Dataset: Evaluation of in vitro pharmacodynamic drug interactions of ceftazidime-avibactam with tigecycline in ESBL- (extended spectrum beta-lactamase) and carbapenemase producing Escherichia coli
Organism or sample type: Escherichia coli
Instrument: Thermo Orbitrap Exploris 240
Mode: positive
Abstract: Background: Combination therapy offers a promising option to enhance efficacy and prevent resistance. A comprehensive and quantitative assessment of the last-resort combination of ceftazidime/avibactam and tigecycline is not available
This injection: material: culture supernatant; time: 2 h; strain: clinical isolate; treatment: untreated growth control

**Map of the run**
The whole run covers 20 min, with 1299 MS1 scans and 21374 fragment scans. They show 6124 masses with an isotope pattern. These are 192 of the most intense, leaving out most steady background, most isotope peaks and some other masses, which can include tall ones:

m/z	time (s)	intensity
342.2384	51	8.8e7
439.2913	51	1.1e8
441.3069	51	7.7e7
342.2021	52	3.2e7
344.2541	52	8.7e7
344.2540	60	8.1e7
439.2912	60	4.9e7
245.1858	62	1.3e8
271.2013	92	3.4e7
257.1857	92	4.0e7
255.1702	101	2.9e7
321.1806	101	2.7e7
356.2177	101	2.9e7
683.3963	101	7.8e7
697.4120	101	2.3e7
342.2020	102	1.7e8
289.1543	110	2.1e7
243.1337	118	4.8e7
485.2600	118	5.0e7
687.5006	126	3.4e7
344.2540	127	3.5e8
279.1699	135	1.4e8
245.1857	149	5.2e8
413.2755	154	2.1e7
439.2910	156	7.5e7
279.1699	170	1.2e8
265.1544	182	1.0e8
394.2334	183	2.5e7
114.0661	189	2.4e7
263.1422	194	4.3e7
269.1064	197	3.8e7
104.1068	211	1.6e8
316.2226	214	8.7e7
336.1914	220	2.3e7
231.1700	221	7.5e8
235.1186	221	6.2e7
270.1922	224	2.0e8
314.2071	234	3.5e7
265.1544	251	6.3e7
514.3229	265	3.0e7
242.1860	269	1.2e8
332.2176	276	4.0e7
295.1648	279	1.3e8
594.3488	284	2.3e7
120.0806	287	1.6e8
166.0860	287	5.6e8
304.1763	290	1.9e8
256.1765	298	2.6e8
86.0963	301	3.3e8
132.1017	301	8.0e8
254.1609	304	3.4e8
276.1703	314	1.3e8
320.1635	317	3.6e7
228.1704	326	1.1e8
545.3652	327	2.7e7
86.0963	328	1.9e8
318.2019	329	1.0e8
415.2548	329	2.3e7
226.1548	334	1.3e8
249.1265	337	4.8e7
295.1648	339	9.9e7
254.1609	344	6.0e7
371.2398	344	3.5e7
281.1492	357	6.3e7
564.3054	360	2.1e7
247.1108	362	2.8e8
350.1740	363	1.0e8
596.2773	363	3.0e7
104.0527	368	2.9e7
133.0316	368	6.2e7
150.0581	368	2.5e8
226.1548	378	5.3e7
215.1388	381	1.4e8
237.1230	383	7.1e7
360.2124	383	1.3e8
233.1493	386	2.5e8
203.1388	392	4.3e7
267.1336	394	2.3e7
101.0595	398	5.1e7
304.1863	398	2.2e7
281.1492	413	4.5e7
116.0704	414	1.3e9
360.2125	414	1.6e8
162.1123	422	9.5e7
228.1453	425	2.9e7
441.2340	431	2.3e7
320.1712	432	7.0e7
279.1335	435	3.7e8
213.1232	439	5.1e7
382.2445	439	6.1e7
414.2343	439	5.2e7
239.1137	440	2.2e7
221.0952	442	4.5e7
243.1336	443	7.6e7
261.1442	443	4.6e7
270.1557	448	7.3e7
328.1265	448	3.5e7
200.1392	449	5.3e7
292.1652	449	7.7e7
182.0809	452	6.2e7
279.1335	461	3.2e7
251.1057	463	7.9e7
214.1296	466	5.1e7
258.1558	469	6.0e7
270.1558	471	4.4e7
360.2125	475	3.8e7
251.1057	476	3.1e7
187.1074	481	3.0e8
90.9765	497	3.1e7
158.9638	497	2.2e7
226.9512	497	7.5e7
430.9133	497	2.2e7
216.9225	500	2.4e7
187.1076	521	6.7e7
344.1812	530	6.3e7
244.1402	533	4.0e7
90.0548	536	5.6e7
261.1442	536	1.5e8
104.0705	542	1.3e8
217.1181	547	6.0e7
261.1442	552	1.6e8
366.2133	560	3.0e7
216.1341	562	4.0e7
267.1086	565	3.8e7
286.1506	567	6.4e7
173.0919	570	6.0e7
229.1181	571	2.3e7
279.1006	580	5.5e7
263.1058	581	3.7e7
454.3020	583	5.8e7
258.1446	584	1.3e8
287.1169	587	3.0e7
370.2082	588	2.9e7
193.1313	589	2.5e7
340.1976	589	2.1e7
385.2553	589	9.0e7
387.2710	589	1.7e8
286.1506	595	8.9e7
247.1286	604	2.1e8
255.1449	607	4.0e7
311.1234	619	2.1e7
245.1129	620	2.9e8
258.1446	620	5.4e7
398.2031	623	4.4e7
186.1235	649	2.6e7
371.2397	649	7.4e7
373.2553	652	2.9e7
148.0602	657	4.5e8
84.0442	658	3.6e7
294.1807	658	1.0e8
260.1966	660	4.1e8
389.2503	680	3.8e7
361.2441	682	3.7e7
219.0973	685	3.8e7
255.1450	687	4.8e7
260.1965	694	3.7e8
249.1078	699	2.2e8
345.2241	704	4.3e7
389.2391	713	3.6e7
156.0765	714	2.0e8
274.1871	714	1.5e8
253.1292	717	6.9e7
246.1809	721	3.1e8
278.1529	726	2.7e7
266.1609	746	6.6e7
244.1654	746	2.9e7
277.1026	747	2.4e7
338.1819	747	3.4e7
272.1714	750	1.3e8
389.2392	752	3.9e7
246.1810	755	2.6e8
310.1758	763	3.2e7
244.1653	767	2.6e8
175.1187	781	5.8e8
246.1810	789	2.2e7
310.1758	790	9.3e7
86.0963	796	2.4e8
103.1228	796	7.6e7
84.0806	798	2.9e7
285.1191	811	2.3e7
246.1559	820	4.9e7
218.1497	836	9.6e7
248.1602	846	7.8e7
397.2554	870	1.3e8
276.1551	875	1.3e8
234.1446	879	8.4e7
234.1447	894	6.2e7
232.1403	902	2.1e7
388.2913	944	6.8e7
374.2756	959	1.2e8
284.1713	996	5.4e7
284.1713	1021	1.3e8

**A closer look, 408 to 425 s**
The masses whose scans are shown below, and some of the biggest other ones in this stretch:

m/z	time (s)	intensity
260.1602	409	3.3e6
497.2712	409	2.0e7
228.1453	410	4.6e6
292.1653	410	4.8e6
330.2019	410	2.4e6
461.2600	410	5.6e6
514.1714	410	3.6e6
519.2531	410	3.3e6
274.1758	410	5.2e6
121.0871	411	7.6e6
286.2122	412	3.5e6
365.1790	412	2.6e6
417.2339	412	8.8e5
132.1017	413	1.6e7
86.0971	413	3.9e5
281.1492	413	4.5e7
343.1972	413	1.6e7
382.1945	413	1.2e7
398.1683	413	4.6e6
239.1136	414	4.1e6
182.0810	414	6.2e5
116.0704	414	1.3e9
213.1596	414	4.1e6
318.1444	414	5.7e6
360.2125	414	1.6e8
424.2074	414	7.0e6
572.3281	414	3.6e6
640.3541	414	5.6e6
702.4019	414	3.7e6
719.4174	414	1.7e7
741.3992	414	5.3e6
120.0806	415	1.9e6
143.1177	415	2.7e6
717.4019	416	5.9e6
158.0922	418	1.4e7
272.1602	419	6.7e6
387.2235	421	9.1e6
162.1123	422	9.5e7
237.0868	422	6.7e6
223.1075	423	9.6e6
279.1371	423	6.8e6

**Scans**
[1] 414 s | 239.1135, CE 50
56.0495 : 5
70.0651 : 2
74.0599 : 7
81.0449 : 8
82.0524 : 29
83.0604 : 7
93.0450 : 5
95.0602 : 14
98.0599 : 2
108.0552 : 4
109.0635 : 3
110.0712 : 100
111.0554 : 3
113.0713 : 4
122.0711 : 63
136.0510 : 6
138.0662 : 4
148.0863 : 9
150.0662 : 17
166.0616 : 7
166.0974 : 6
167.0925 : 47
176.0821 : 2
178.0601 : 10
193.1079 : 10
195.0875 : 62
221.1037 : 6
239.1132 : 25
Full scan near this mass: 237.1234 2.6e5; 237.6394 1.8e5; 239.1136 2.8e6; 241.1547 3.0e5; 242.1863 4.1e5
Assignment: C10H15N4O3+; most likely C10H14N4O3 as [M+H]+. No structure assigned.
Annotated peaks:
  239.1132 = C10H15N4O3+ precursor
  221.1037 = C10H13N4O2+
  195.0875 = C8H11N4O2+
  193.1079 = C9H13N4O+
  178.0601 = C8H8N3O2+
  167.0925 = C7H11N4O+
  166.0974 = C8H12N3O+
  166.0616 = C7H8N3O2+
  150.0662 = C7H8N3O+
  148.0863 = C8H10N3+
  136.0510 = C6H6N3O+
  122.0711 = C6H8N3+
  113.0713 = C5H9N2O+
  110.0712 = C5H8N3+
  95.0602 = C5H7N2+
  93.0450 = C5H5N2+
  83.0604 = C4H7N2+
  81.0449 = C4H5N2+
  74.0599 = C3H8NO+
  56.0495 = C3H6N+
Ranked candidates:
  CC(O)C1NC(=O)C(Cc2cnc[nH]2)NC1=O as [M+H]+ (in silico) 0.13
  Thr-His, CC(O)C(N)C(=O)NC(Cc1cnc[nH]1)C(=O)O as [M+H-H2O]+ 0.10
  not listed 0.77

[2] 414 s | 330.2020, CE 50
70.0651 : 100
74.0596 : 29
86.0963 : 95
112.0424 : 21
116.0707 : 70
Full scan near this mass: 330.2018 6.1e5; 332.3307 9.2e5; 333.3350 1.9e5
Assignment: C15H28N3O5+; most likely C15H27N3O5 as [M+H]+. No structure assigned.
Annotated peaks:
  116.0707 = C5H10NO2+
  86.0963 = C5H12N+
  74.0596 = C3H8NO+
  70.0651 = C4H8N+
Ranked candidates for C15H27N3O5 [M+H]+:
  Ile-Thr-Pro, CCC(C)C(N)C(=O)NC(C(=O)N1CCCC1C(=O)O)C(C)O 0.13
  Leu-Thr-Pro, CC(C)CC(N)C(=O)NC(C(=O)N1CCCC1C(=O)O)C(C)O 0.05
  not listed 0.82

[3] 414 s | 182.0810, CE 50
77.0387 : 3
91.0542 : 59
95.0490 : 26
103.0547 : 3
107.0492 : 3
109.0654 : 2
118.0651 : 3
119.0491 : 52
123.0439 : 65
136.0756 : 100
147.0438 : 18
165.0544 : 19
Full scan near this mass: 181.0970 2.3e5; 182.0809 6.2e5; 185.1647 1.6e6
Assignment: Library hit: Tyrosine; C9H11NO3; [M+H]+; NC(Cc1ccc(O)cc1)C(=O)O.
Annotated peaks:
  165.0544 = C9H9O3+
  147.0438 = C9H7O2+
  136.0756 = C8H10NO+
  123.0439 = C7H7O2+
  119.0491 = C8H7O+
  118.0651 = C8H8N+
  109.0654 = C7H9O+
  107.0492 = C7H7O+
  103.0547 = C8H7+
  95.0490 = C6H7O+
  91.0542 = C7H7+

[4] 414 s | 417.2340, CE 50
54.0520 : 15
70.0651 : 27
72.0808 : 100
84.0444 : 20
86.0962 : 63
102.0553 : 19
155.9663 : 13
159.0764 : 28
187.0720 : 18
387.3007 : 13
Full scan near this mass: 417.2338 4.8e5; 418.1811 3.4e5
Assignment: C18H33N4O7+; most likely C18H32N4O7 as [M+H]+. No structure assigned.
Annotated peaks:
  187.0720 = C7H11N2O4+
  159.0764 = C6H11N2O3+
  102.0553 = C4H8NO2+
  86.0962 = C5H12N+
  84.0444 = C4H6NO+
  72.0808 = C4H10N+
  70.0651 = C4H8N+

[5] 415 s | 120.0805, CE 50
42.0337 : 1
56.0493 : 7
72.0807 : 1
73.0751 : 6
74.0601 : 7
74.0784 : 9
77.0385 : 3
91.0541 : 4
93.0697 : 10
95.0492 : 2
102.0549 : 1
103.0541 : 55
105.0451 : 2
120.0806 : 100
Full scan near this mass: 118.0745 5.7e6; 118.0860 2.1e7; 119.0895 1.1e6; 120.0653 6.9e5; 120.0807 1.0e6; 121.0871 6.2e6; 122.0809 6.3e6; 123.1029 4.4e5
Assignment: Ion formula C8H10N+; adduct and structure open. May be an in-source fragment.
Annotated peaks:
  120.0806 = C8H10N+ precursor
  103.0541 = C8H7+
  93.0697 = C7H9+
  91.0541 = C7H7+
  77.0385 = C6H5+
  56.0493 = C3H6N+

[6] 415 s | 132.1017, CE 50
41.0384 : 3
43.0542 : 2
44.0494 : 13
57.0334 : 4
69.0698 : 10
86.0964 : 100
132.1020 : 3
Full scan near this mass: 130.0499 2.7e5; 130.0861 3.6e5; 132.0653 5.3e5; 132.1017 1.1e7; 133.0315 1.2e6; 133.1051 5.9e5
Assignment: [M+H]+ of C6H13NO2. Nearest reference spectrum Leucine, CC(C)CC(N)C(=O)O; the fit is partial, so an isomer is as likely. Ambiguous: Norleucine (CCCCC(N)C(=O)O) fits too.
Annotated peaks:
  132.1020 = C6H14NO2+ precursor
  86.0964 = C5H12N+
  69.0698 = C5H9+
  44.0494 = C2H6N+
  43.0542 = C3H7+
  41.0384 = C3H5+

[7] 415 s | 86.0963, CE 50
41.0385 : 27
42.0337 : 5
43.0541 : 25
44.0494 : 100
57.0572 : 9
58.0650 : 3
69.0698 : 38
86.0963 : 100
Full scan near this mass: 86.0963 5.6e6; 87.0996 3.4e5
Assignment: Ion formula C5H12N+; adduct and structure open. May be an in-source fragment.
Annotated peaks:
  86.0963 = C5H12N+ precursor
  69.0698 = C5H9+
  44.0494 = C2H6N+
  43.0541 = C3H7+
  42.0337 = C2H4N+
  41.0385 = C3H5+

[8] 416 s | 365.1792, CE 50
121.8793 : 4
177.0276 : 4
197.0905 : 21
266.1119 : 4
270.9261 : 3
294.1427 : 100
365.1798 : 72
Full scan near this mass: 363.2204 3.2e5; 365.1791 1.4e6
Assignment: C15H26N4NaO5+; most likely C15H26N4O5 as [M+Na]+. No structure assigned. Class: Polypeptides.
Annotated peaks:
  365.1798 = C15H26N4NaO5+ precursor
  294.1427 = C12H21N3NaO4+
  197.0905 = C7H14N2NaO3+
Ranked candidates for C15H26N4O5 [M+Na]+:
  CC(NC(=O)C1CCCN1C(=O)CNC(=O)C(N)C(C)C)C(=O)O (in silico) 0.22
  not listed 0.78

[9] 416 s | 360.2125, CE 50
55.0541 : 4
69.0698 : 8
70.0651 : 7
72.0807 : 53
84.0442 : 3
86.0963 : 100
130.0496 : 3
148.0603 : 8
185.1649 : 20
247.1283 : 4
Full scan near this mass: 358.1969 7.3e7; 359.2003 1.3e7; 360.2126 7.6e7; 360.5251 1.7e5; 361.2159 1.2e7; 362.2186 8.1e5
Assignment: [M+H]+ of C16H29N3O6; a weak lead is Ile-Val-Glu, CCC(C)C(N)C(=O)NC(C(=O)NC(CCC(=O)O)C(=O)O)C(C)C or something close to it. Class: Polypeptides.
Annotated peaks:
  185.1649 = C10H21N2O+
  148.0603 = C5H10NO4+
  86.0963 = C5H12N+
  72.0807 = C4H10N+
  70.0651 = C4H8N+
  69.0698 = C5H9+
  55.0541 = C4H7+
Ranked candidates for C16H29N3O6 [M+H]+:
  Ile-Val-Glu, CCC(C)C(N)C(=O)NC(C(=O)NC(CCC(=O)O)C(=O)O)C(C)C 0.42
  Leu-Val-Glu, CC(C)CC(N)C(=O)NC(C(=O)NC(CCC(=O)O)C(=O)O)C(C)C 0.06
  Val-Ile-Glu, CCC(C)C(NC(=O)C(N)C(C)C)C(=O)NC(CCC(=O)O)C(=O)O 0.04
  not listed 0.48

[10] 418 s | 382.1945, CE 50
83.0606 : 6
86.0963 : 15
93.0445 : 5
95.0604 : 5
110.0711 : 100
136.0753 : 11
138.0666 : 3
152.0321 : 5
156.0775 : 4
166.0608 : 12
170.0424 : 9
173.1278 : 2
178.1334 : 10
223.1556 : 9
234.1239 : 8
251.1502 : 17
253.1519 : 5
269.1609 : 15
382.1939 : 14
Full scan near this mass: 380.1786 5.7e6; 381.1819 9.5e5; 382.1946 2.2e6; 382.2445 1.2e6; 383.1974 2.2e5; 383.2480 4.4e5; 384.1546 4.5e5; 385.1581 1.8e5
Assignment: Elutes with scan 9, and the two masses fit one molecule, C16H29N3O6, as [M+H]+ there and [M+Na]+ here. The ion is then C16H29N3NaO6+.
Annotated peaks:
  382.1939 = C16H29N3NaO6+ precursor
  178.1334 = C10H16N3+
  170.0424 = C5H9NNaO4+
  166.0608 = C7H8N3O2+
  152.0321 = C5H7NNaO3+
  136.0753 = C8H10NO+
  110.0711 = C5H8N3+
  95.0604 = C5H7N2+
  93.0445 = C5H5N2+
  86.0963 = C5H12N+
  83.0606 = C4H7N2+
Ranked candidates for C16H29N3O6 [M+Na]+:
  Ile-Val-Glu, CCC(C)C(N)C(=O)NC(C(=O)NC(CCC(=O)O)C(=O)O)C(C)C 0.14
  Leu-Val-Glu, CC(C)CC(N)C(=O)NC(C(=O)NC(CCC(=O)O)C(=O)O)C(C)C 0.09
  not listed 0.77

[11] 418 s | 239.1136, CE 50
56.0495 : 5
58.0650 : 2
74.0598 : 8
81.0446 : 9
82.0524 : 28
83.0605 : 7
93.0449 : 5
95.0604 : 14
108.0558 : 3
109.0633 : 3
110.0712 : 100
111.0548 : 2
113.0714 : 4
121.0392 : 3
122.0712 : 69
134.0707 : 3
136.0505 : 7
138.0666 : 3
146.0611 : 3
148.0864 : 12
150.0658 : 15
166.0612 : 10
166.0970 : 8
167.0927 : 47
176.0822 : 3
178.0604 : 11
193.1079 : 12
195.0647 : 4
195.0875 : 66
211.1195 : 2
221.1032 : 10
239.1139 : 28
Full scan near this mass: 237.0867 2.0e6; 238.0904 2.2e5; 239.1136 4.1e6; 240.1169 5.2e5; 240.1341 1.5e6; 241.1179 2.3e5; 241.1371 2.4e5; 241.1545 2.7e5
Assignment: Ion formula C10H15N4O3+; adduct and structure open. Class: Carboxylic acids and derivatives. May be an in-source fragment.
Annotated peaks:
  239.1139 = C10H15N4O3+ precursor
  221.1032 = C10H13N4O2+
  195.0875 = C8H11N4O2+
  193.1079 = C9H13N4O+
  178.0604 = C8H8N3O2+
  167.0927 = C7H11N4O+
  166.0970 = C8H12N3O+
  166.0612 = C7H8N3O2+
  150.0658 = C7H8N3O+
  148.0864 = C8H10N3+
  136.0505 = C6H6N3O+
  122.0712 = C6H8N3+
  110.0712 = C5H8N3+
  95.0604 = C5H7N2+
  93.0449 = C5H5N2+
  83.0605 = C4H7N2+
  81.0446 = C4H5N2+
  74.0598 = C3H8NO+
  56.0495 = C3H6N+

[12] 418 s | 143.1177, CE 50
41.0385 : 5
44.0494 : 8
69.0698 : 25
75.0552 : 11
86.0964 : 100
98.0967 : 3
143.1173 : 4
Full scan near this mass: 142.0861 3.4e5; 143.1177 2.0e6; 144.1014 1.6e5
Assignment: Ion formula C7H15N2O+; adduct and structure open.
Annotated peaks:
  143.1173 = C7H15N2O+ precursor
  86.0964 = C5H12N+
  75.0552 = C2H7N2O+
  69.0698 = C5H9+
  44.0494 = C2H6N+
  41.0385 = C3H5+

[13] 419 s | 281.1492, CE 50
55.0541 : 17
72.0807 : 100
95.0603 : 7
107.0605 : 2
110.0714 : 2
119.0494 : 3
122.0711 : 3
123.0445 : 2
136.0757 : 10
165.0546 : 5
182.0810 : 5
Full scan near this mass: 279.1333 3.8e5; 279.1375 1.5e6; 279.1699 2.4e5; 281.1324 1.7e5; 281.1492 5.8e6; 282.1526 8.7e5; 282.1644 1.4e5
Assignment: Neutral formula C14H20N2O4 ([M+H]+); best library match Val-Tyr, SMILES CC(C)C(N)C(=O)NC(Cc1ccc(O)cc1)C(=O)O. Stereochemistry is not determined.
Annotated peaks:
  182.0810 = C9H12NO3+
  165.0546 = C9H9O3+
  136.0757 = C8H10NO+ tyrosine immonium
  123.0445 = C7H7O2+
  119.0494 = C8H7O+
  72.0807 = C4H10N+ valine immonium
  55.0541 = C4H7+

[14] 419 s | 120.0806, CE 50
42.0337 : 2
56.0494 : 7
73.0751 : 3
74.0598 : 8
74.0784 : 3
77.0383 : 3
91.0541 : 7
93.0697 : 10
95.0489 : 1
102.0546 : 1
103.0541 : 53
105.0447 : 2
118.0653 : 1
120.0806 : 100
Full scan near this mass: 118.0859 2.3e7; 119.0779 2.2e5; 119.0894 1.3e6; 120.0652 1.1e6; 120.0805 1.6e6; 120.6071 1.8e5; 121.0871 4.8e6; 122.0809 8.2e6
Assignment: Ion formula C8H10N+; adduct and structure open. May be an in-source fragment.
Annotated peaks:
  120.0806 = C8H10N+ precursor
  103.0541 = C8H7+
  93.0697 = C7H9+
  91.0541 = C7H7+
  77.0383 = C6H5+
  56.0494 = C3H6N+
  42.0337 = C2H4N+

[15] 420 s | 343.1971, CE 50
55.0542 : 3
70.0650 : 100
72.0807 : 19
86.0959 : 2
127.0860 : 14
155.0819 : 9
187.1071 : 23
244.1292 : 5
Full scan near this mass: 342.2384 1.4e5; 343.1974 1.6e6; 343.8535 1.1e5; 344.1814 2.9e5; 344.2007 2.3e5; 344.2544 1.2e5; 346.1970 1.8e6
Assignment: Elutes with scan 8, and together they fit one molecule, C15H26N4O5, as [M+Na]+ there and [M+H]+ here. So this ion is probably C15H27N4O5+.
Annotated peaks:
  244.1292 = C10H18N3O4+
  187.1071 = C8H15N2O3+
  155.0819 = C7H11N2O2+
  127.0860 = C6H11N2O+
  72.0807 = C4H10N+
  70.0650 = C4H8N+
Ranked candidates for C15H26N4O5 [M+H]+:
  CC(NC(=O)C1CCCN1C(=O)CNC(=O)C(N)C(C)C)C(=O)O (in silico) 0.23
  not listed 0.77

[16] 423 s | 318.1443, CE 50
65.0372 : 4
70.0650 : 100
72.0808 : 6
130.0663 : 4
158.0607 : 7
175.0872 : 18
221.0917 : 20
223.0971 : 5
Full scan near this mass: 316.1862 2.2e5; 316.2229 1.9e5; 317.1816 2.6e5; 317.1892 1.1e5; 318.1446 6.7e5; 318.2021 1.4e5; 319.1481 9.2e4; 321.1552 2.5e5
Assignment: C16H20N3O4+; most likely C16H19N3O4 as [M+H]+. No structure assigned.
Annotated peaks:
  221.0917 = C11H13N2O3+
  175.0872 = C10H11N2O+
  158.0607 = C10H8NO+
  72.0808 = C4H10N+
  70.0650 = C4H8N+
Ranked candidates for C16H19N3O4 [M+H]+:
  O=C(O)C(CC1C(=O)Nc2ccccc21)NC(=O)C1CCCN1 (in silico) 0.20
  not listed 0.80

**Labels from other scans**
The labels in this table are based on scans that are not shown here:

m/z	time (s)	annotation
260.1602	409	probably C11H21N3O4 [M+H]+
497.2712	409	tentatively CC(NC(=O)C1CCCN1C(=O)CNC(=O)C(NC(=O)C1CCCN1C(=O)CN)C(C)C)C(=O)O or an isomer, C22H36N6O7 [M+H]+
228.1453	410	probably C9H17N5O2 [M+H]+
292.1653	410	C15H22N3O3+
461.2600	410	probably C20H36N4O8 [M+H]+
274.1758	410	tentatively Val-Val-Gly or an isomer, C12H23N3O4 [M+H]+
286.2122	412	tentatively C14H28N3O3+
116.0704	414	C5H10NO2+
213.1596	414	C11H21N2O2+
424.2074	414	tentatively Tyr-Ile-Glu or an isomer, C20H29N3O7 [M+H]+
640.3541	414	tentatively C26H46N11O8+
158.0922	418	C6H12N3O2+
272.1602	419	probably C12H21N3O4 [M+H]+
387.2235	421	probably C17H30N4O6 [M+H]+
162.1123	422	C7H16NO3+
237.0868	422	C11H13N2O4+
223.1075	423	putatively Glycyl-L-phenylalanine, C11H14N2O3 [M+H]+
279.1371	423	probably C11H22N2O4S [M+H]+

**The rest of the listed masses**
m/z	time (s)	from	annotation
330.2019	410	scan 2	probably C15H27N3O5 [M+H]+
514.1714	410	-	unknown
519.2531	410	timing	probably [M+Na]+ of the molecule that gives 497.2712 (C22H36N6O7)
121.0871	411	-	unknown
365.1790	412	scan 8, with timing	probably [M+Na]+ of the molecule that gives 343.1972 (C15H26N4O5)
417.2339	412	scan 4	probably C18H32N4O7 [M+H]+
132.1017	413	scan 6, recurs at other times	tentatively Leucine or an isomer, C6H13NO2 [M+H]+ (perhaps background, or a peak's tail)
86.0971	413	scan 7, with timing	C5H12N+, probably an in-source fragment of the molecule that gives 360.2125 (tentatively Ile-Val-Glu or an isomer)
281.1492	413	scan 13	putatively Val-Tyr, C14H20N2O4 [M+H]+
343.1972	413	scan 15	probably C15H26N4O5 [M+H]+
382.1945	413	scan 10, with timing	probably [M+Na]+ of the molecule that gives 360.2125 (tentatively Ile-Val-Glu or an isomer)
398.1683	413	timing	probably [M+K]+ of the molecule that gives 360.2125 (tentatively Ile-Val-Glu or an isomer)
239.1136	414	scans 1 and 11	probably C10H14N4O3 [M+H]+
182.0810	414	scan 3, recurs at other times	putatively Tyrosine, C9H11NO3 [M+H]+ (perhaps background, or a peak's tail)
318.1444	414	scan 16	probably C16H19N3O4 [M+H]+
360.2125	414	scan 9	tentatively Ile-Val-Glu or an isomer, C16H29N3O6 [M+H]+
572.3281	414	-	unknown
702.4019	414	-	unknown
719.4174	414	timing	probably [2M+H]+ of the molecule that gives 360.2125 (tentatively Ile-Val-Glu or an isomer)
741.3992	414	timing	probably [2M+Na]+ of the molecule that gives 360.2125 (tentatively Ile-Val-Glu or an isomer)
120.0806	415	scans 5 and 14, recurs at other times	C8H10N+ (perhaps background, or a peak's tail)
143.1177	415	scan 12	C7H15N2O+
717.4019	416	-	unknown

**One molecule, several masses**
- At 409 s, 2 masses probably come from one molecule, tentatively CC(NC(=O)C1CCCN1C(=O)CNC(=O)C(NC(=O)C1CCCN1C(=O)CN)C(C)C)C(=O)O or an isomer (C22H36N6O7): 497.2712 [M+H]+ and 519.2531 [M+Na]+.
- At 413 s, 2 masses probably come from one molecule, C15H26N4O5: 343.1972 [M+H]+ and 365.1790 [M+Na]+.
- At 414 s, 6 masses probably come from one molecule, tentatively Ile-Val-Glu or an isomer (C16H29N3O6): 360.2125 [M+H]+, 382.1945 [M+Na]+, 398.1683 [M+K]+, 719.4174 [2M+H]+, 741.3992 [2M+Na]+ and 86.0971 fragment.